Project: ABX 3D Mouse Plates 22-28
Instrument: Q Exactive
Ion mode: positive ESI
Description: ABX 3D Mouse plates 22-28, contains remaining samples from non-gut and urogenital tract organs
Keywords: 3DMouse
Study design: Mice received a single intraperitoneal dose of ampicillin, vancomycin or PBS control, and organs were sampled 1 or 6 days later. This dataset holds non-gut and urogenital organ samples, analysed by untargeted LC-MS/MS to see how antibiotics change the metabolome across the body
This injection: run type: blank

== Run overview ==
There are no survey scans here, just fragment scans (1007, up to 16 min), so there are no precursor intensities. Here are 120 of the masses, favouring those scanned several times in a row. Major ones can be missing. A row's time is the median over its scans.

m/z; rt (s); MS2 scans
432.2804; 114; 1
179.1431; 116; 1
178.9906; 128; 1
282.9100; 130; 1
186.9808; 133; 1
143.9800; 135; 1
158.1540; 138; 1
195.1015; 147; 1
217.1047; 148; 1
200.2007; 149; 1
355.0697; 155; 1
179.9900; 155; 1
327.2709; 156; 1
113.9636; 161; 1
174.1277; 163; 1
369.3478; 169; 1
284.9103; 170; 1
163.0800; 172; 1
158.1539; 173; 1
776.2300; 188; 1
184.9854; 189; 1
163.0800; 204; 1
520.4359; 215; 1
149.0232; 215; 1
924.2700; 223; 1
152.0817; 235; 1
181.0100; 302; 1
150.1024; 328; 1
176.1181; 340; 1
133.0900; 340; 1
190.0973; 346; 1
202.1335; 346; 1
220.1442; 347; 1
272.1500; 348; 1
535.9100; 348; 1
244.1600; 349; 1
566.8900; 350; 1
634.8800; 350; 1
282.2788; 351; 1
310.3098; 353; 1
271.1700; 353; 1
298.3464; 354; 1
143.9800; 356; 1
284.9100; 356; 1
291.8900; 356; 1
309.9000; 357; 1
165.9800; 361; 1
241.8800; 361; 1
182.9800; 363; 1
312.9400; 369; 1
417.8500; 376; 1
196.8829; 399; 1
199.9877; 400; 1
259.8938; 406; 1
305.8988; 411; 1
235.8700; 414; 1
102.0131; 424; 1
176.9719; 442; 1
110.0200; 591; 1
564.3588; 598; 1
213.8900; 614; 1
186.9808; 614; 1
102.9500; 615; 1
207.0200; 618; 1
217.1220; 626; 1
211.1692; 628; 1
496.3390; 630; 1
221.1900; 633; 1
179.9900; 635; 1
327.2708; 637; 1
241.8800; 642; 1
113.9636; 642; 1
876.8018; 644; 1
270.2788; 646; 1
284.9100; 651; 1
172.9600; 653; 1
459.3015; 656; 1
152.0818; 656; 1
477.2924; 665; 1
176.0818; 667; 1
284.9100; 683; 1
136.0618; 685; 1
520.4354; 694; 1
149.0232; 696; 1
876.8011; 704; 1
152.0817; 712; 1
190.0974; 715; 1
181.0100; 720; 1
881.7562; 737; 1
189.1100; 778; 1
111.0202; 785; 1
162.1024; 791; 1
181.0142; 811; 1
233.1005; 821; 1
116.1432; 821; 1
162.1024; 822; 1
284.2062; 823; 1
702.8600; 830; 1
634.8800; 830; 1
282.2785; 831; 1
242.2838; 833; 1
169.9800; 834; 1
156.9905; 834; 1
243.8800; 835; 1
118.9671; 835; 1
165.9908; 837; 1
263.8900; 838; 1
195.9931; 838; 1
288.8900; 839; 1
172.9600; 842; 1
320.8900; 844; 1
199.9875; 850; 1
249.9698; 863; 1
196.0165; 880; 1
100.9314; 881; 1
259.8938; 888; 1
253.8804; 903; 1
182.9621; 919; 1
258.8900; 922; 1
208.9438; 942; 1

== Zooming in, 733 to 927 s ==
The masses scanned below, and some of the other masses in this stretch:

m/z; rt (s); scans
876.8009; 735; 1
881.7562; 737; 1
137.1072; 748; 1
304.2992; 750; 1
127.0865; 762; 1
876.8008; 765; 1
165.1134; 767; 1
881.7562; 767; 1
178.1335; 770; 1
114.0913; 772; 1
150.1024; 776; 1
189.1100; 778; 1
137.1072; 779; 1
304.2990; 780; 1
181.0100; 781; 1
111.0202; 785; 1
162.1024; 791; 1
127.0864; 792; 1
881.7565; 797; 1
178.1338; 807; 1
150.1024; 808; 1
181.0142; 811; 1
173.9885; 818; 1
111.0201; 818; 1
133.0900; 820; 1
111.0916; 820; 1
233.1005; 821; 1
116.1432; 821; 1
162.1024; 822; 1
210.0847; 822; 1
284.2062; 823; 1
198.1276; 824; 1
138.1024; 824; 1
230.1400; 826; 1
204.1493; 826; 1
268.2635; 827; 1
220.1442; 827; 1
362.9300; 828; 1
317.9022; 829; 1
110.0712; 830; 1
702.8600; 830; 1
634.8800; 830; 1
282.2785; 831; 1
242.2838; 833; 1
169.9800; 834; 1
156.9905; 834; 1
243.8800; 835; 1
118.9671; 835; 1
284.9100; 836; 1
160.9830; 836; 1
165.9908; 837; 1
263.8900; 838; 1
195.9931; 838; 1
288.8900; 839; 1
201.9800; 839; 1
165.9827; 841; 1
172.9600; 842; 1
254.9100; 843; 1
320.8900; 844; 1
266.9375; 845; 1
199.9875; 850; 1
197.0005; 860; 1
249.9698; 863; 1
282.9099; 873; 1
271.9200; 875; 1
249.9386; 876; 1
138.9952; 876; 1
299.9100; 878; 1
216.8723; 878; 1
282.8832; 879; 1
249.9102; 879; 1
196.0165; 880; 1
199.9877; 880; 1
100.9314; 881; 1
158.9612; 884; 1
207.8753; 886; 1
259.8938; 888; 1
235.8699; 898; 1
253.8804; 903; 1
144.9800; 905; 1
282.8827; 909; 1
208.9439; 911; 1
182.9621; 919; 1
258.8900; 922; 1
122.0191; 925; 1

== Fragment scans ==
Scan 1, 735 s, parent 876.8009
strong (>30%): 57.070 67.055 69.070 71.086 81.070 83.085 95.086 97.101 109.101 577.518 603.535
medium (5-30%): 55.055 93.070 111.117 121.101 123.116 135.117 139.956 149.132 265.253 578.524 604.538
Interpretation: triacylglycerol; TG 52:2; C55H102O6; [M+NH4]+. Sum composition; the individual chains are not resolved.
Assigned peaks:
603.535 C39H71O4+
577.518 C37H69O4+
265.253 C18H33O+
149.132 C11H17+
135.117 C10H15+
123.116 C9H15+
121.101 C9H13+
111.117 C8H15+
109.101 C8H13+
97.101 C7H13+
95.086 C7H11+
93.070 C7H9+
83.085 C6H11+
81.070 C6H9+
71.086 C5H11+
69.070 C5H9+
67.055 C5H7+
57.070 C4H9+
55.055 C4H7+

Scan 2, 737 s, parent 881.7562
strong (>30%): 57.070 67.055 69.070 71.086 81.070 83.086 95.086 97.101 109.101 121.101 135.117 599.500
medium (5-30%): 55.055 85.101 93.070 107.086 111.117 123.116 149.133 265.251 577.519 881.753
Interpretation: Comes out with scan 1, and the two masses fit one molecule, C55H102O6, as [M+NH4]+ there and [M+Na]+ here. So this ion is probably C55H102NaO6+.
Assigned peaks:
881.753 C55H102NaO6+ (precursor)
599.500 C37H68NaO4+
149.133 C11H17+
135.117 C10H15+
123.116 C9H15+
121.101 C9H13+
111.117 C8H15+
109.101 C8H13+
107.086 C8H11+
97.101 C7H13+
95.086 C7H11+
93.070 C7H9+
85.101 C6H13+
83.086 C6H11+
81.070 C6H9+
71.086 C5H11+
69.070 C5H9+
67.055 C5H7+
57.070 C4H9+
55.055 C4H7+

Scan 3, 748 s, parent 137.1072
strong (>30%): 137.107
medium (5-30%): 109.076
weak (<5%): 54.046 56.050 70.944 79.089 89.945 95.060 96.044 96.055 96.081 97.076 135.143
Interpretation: Ion formula C8H13N2+; adduct and structure open. (p = 0.99).
Assigned peaks:
137.107 C8H13N2+ (precursor)
109.076 C6H9N2+ (loss of C2H4)
97.076 C5H9N2+ (loss of C3H4)
96.081 C6H10N+ (loss of C2H3N)
95.060 C5H7N2+ (loss of C3H6)
56.050 C3H6N+ (loss of C5H7N)

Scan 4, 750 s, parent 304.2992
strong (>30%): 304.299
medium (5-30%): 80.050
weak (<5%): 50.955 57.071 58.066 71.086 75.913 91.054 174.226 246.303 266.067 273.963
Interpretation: Ion formula C21H38N+; adduct and structure open. (p = 1.00). Likely class: Pyridines and derivatives.
Assigned peaks:
304.299 C21H38N+ (precursor)
91.054 C7H7+
80.050 C5H6N+
71.086 C5H11+
58.066 C3H8N+
57.071 C4H9+

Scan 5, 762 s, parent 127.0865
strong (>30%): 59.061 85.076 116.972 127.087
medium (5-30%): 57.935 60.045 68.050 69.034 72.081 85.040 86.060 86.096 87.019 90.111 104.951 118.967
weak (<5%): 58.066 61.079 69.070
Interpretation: Likely formula C6H10N2O ([M+H]+, ion C6H11N2O+). (p = 0.92).
Possible structures for C6H10N2O [M+H]+ (probability):
2,4-dimethyl-4,5-dihydro-1H-pyrimidin-6-one, CC1=NC(C)CC(=O)N1, p=0.32
2-methyl-1,4,5,6-tetrahydro-1,3-diazepin-7-one, CC1=NCCCC(=O)N1, p=0.03
not listed, p=0.65
Assigned peaks:
127.087 C6H11N2O+ (precursor)
86.060 C4H8NO+ (loss of C2H3N)
85.076 C4H9N2+ (loss of C2H2O)
85.040 C3H5N2O+ (loss of C3H6)
72.081 C4H10N+ (loss of C2HNO)
69.070 C5H9+ (loss of CH2N2O)
69.034 C4H5O+ (loss of C2H6N2)
68.050 C4H6N+ (loss of C2H5NO)
60.045 C2H6NO+ (loss of C4H5N)
59.061 C2H7N2+ (loss of C4H4O)
58.066 C3H8N+ (loss of C3H3NO)

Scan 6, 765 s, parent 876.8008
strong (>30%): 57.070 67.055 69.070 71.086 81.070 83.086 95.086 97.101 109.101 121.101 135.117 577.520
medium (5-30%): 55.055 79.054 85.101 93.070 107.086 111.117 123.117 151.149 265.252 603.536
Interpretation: Level 3: TG 52:2 | C55H102O6 | [M+NH4]+.
Assigned peaks:
603.536 C39H71O4+
577.520 C37H69O4+
265.252 C18H33O+
151.149 C11H19+
135.117 C10H15+
123.117 C9H15+
121.101 C9H13+
111.117 C8H15+
109.101 C8H13+
107.086 C8H11+
97.101 C7H13+
95.086 C7H11+
93.070 C7H9+
85.101 C6H13+
83.086 C6H11+
81.070 C6H9+
79.054 C6H7+
71.086 C5H11+
69.070 C5H9+
67.055 C5H7+
57.070 C4H9+
55.055 C4H7+

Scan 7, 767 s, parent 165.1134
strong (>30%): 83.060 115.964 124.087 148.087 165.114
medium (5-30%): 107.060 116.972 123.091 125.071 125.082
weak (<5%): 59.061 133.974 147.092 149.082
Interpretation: Ion formula C8H13N4+; adduct and structure open. (p = 1.00).
Assigned peaks:
165.114 C8H13N4+ (precursor)
148.087 C8H10N3+ (loss of NH3)
125.082 C5H9N4+ (loss of C3H4)
124.087 C6H10N3+ (loss of C2H3N)
123.091 C7H11N2+ (loss of CH2N2)
107.060 C6H7N2+ (loss of C2H6N2)
83.060 C4H7N2+ (loss of C4H6N2)

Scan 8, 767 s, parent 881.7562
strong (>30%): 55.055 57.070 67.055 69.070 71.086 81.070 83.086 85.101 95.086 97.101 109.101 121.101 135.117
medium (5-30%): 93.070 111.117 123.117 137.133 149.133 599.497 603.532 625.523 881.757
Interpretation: Elutes with scan 6, and the two masses fit one molecule, C55H102O6, as [M+NH4]+ there and [M+Na]+ here. The ion is then C55H102NaO6+.
Assigned peaks:
881.757 C55H102NaO6+ (precursor)
149.133 C11H17+
137.133 C10H17+
135.117 C10H15+
123.117 C9H15+
121.101 C9H13+
111.117 C8H15+
109.101 C8H13+
97.101 C7H13+
95.086 C7H11+
93.070 C7H9+
85.101 C6H13+
83.086 C6H11+
81.070 C6H9+
71.086 C5H11+
69.070 C5H9+
67.055 C5H7+
57.070 C4H9+
55.055 C4H7+

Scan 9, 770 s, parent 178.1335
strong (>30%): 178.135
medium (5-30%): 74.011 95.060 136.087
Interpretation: [M+H]+ of C10H15N3; a weak lead is Modaline, Cc1nccnc1N1CCCCC1 or something close to it. (p = 0.53).
Possible structures for C10H15N3 [M+H]+ (probability):
Modaline, Cc1nccnc1N1CCCCC1, p=0.48
not listed, p=0.52
Assigned peaks:
178.135 C10H16N3+ (precursor)
136.087 C7H10N3+ (loss of C3H6)
95.060 C5H7N2+ (loss of C5H9N)

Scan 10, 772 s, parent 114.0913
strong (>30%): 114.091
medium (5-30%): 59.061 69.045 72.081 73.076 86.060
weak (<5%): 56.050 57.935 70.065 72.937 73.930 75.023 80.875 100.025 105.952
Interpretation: Ion formula C6H12NO+; adduct and structure open.

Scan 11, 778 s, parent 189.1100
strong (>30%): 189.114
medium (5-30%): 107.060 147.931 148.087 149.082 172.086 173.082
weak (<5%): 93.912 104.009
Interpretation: No formula scored well. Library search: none.

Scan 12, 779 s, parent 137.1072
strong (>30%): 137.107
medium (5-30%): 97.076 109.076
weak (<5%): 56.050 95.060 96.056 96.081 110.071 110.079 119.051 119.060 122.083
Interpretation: Ion formula C8H13N2+; adduct and structure open. (p = 1.00).
Possible structures for C8H12N2 [M+H]+ (probability):
2-Isopropyl-5-methylpyrazine, Cc1cnc(C(C)C)cn1, p=0.17
2-ethyl-3,5-dimethylpyrazine, CCc1ncc(C)nc1C, p=0.08
2,3,5,6-Tetramethylpyrazine, Cc1nc(C)c(C)nc1C, p=0.06
3-Ethyl-2,5-dimethylpyrazine, CCc1nc(C)cnc1C, p=0.04
not listed, p=0.65
Assigned peaks:
137.107 C8H13N2+ (precursor)
122.083 C7H10N2+•
109.076 C6H9N2+ (loss of C2H4)
97.076 C5H9N2+ (loss of C3H4)
96.081 C6H10N+ (loss of C2H3N)
95.060 C5H7N2+ (loss of C3H6)
56.050 C3H6N+ (loss of C5H7N)

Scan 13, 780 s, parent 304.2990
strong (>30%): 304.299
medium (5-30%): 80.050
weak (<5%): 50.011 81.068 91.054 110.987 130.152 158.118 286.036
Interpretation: Ion formula C21H38N+; adduct and structure open. (p = 1.00). Likely class: Pyridines and derivatives.
Assigned peaks:
304.299 C21H38N+ (precursor)
91.054 C7H7+
80.050 C5H6N+

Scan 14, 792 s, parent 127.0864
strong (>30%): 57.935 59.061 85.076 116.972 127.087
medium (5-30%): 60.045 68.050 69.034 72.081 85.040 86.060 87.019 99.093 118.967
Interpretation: Likely formula C6H10N2O ([M+H]+, ion C6H11N2O+). (p = 0.92).
Possible structures for C6H10N2O [M+H]+ (probability):
2,4-dimethyl-4,5-dihydro-1H-pyrimidin-6-one, CC1=NC(C)CC(=O)N1, p=0.33
2-methyl-1,4,5,6-tetrahydro-1,3-diazepin-7-one, CC1=NCCCC(=O)N1, p=0.03
not listed, p=0.64
Assigned peaks:
127.087 C6H11N2O+ (precursor)
99.093 C5H11N2+ (loss of CO)
86.060 C4H8NO+ (loss of C2H3N)
85.076 C4H9N2+ (loss of C2H2O)
85.040 C3H5N2O+ (loss of C3H6)
72.081 C4H10N+ (loss of C2HNO)
69.034 C4H5O+ (loss of C2H6N2)
68.050 C4H6N+ (loss of C2H5NO)
60.045 C2H6NO+ (loss of C4H5N)
59.061 C2H7N2+ (loss of C4H4O)

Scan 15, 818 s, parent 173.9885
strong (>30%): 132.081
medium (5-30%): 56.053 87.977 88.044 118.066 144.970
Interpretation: No formula scored well. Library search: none.

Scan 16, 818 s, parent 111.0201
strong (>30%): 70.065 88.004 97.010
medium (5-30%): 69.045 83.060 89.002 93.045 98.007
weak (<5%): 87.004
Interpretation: No formula scored well. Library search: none.

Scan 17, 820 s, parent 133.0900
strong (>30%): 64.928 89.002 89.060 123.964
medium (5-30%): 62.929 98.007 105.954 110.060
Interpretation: No formula scored well. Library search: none.

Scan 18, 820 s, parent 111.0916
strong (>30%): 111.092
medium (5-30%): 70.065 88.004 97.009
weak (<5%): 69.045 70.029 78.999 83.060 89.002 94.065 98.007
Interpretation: Ion formula C6H11N2+; adduct and structure open.

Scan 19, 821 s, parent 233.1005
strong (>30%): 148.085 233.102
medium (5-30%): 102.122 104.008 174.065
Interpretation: Likely formula C9H14N4O2 ([M+Na]+, ion C9H14N4NaO2+). (p = 0.82).
Possible structures for C9H14N4O2 [M+Na]+ (probability):
N-[2-(1-methylimidazol-4-yl)ethylcarbamoyl]acetamide, CC(=O)NC(=O)NCCc1cn(C)cn1, p=0.28
1-[2-(1-methylimidazol-4-yl)ethyl]-3-(2-oxoethyl)urea, Cn1cnc(CCNC(=O)NCC=O)c1, p=0.06
not listed, p=0.66
Assigned peaks:
233.102 C9H14N4NaO2+ (precursor)
148.085 C6H11N3Na+ (loss of C3H3NO2)

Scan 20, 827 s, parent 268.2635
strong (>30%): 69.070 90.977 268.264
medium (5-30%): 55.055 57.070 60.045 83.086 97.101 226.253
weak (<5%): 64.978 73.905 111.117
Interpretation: Best ion formula, uncertain: C17H34NO+. (p = 0.80).
Possible structures for C17H33NO [M+H]+ (probability):
N-[(E)-pentadec-2-enyl]acetamide, CCCCCCCCCCCCC=CCNC(C)=O, p=0.27
not listed, p=0.73
Assigned peaks:
268.264 C17H34NO+ (precursor)
226.253 C15H32N+ (loss of C2H2O)
111.117 C8H15+
97.101 C7H13+
83.086 C6H11+
69.070 C5H9+
60.045 C2H6NO+
57.070 C4H9+
55.055 C4H7+

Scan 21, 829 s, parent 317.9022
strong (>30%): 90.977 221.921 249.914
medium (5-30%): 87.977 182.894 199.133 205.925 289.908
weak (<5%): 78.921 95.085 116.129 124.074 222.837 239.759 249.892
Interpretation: Likely inorganic or metal-containing ion. (p = 0.80)

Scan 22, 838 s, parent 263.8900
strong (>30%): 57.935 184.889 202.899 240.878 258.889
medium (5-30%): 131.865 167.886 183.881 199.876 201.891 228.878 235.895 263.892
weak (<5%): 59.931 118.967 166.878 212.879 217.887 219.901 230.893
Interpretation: Likely inorganic or metal-containing ion. (p = 0.80)

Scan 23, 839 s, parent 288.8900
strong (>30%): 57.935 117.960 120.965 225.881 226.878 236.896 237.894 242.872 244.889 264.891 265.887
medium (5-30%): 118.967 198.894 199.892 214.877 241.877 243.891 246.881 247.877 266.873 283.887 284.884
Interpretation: Likely inorganic or metal-containing ion. (p = 0.80)

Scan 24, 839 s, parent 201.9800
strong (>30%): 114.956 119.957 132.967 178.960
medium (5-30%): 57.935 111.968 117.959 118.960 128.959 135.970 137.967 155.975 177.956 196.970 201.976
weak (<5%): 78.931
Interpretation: Likely inorganic or metal-containing ion. (p = 0.80)

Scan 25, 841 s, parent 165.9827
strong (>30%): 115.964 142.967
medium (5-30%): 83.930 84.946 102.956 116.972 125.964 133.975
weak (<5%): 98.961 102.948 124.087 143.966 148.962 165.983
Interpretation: Likely inorganic or metal-containing ion. (p = 0.80)

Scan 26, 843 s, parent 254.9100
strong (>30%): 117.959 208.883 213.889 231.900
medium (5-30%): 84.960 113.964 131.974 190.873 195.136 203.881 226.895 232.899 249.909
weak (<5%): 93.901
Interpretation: Likely inorganic or metal-containing ion. (p = 0.80)

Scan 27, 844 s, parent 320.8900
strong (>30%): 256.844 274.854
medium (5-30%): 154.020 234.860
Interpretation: Likely inorganic or metal-containing ion. (p = 0.80)

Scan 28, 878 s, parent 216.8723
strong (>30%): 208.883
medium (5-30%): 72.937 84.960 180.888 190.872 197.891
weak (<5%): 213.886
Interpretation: Likely inorganic or metal-containing ion. (p = 0.80)

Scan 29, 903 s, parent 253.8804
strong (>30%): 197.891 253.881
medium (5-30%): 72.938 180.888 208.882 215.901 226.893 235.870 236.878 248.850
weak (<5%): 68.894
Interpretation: Likely inorganic or metal-containing ion. (p = 0.80)

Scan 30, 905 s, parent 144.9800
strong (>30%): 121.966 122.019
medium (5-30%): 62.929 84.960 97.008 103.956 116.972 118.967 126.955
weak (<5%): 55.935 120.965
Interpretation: Likely inorganic or metal-containing ion. (p = 0.80)

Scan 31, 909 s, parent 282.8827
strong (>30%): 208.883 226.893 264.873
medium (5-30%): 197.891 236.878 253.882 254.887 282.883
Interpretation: Likely inorganic or metal-containing ion. (p = 0.80)

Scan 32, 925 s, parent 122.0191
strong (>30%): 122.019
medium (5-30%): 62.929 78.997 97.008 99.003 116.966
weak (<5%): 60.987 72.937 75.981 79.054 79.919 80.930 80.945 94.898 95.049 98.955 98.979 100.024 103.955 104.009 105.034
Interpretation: Neutral losses: H2O to 104.009. No formula scored well. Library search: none.

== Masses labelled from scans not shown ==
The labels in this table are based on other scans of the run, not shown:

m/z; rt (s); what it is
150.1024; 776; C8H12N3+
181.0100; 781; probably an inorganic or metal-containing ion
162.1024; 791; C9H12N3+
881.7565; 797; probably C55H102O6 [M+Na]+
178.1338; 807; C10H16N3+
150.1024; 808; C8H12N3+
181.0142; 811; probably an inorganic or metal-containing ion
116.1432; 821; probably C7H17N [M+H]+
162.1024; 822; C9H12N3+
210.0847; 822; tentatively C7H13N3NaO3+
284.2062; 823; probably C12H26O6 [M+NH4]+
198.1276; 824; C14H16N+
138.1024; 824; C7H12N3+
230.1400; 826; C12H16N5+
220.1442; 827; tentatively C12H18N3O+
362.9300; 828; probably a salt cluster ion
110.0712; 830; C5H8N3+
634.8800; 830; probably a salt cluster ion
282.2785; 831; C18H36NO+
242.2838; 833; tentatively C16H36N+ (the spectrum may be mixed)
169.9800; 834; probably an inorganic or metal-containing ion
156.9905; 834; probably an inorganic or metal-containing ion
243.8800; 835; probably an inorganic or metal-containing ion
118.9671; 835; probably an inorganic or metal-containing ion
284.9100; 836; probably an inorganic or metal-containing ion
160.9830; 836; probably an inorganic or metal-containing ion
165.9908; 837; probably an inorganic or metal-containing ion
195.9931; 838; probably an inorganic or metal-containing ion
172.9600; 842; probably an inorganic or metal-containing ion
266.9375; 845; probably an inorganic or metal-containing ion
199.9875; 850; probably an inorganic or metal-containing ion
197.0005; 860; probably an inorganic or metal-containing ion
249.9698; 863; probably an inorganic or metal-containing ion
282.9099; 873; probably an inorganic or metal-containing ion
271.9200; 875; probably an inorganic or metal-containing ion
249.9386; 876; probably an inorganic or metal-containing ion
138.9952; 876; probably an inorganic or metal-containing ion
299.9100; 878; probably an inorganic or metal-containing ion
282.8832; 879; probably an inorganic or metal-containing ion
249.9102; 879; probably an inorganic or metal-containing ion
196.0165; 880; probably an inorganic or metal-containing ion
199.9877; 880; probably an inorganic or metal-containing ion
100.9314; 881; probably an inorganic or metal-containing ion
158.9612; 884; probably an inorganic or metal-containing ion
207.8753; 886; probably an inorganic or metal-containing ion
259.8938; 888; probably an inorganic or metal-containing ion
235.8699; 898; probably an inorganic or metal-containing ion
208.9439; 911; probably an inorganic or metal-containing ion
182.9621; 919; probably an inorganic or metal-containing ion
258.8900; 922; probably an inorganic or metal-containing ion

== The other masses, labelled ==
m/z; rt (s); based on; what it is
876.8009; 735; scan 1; TG 52:2, C55H102O6 [M+NH4]+
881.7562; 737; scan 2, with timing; probably [M+Na]+ of the molecule that gives 876.8009 (TG 52:2)
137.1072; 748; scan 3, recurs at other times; C8H13N2+ (perhaps background, or a peak's tail)
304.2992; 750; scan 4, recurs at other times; C21H38N+ (perhaps background, or a peak's tail)
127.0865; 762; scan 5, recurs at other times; probably C6H10N2O [M+H]+ (perhaps background, or a peak's tail)
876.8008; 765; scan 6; TG 52:2, C55H102O6 [M+NH4]+
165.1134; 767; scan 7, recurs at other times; C8H13N4+ (perhaps background, or a peak's tail)
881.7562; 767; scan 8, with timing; probably [M+Na]+ of the molecule that gives 876.8008 (TG 52:2)
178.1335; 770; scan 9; tentatively Modaline or an isomer, C10H15N3 [M+H]+
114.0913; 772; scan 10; probably C6H12NO+
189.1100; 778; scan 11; no label
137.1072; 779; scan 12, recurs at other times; C8H13N2+ (perhaps background, or a peak's tail)
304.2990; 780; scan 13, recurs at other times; C21H38N+ (perhaps background, or a peak's tail)
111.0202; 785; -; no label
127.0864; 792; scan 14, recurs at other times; probably C6H10N2O [M+H]+ (perhaps background, or a peak's tail)
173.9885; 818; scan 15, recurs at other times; no label (perhaps background, or a peak's tail)
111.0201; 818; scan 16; no label
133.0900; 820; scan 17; no label
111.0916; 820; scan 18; probably C6H11N2+
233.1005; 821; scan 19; probably C9H14N4O2 [M+Na]+
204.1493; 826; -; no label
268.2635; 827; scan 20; tentatively C17H34NO+
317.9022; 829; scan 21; probably an inorganic or metal-containing ion
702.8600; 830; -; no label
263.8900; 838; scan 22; probably an inorganic or metal-containing ion
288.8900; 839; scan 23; probably an inorganic or metal-containing ion
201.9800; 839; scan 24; probably an inorganic or metal-containing ion
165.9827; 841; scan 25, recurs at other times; probably an inorganic or metal-containing ion (perhaps background, or a peak's tail)
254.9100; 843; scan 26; probably an inorganic or metal-containing ion
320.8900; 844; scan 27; probably an inorganic or metal-containing ion
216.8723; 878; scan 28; probably an inorganic or metal-containing ion
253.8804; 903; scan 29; probably an inorganic or metal-containing ion
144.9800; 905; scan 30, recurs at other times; probably an inorganic or metal-containing ion (perhaps background, or a peak's tail)
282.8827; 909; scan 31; probably an inorganic or metal-containing ion
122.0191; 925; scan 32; no label

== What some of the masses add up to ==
- At 735 s, 2 masses probably come from one molecule, TG 52:2 (C55H102O6): 876.8009 [M+NH4]+ and 881.7562 [M+Na]+.
- At 765 s, 2 masses probably come from one molecule, TG 52:2 (C55H102O6): 876.8008 [M+NH4]+ and 881.7562 [M+Na]+.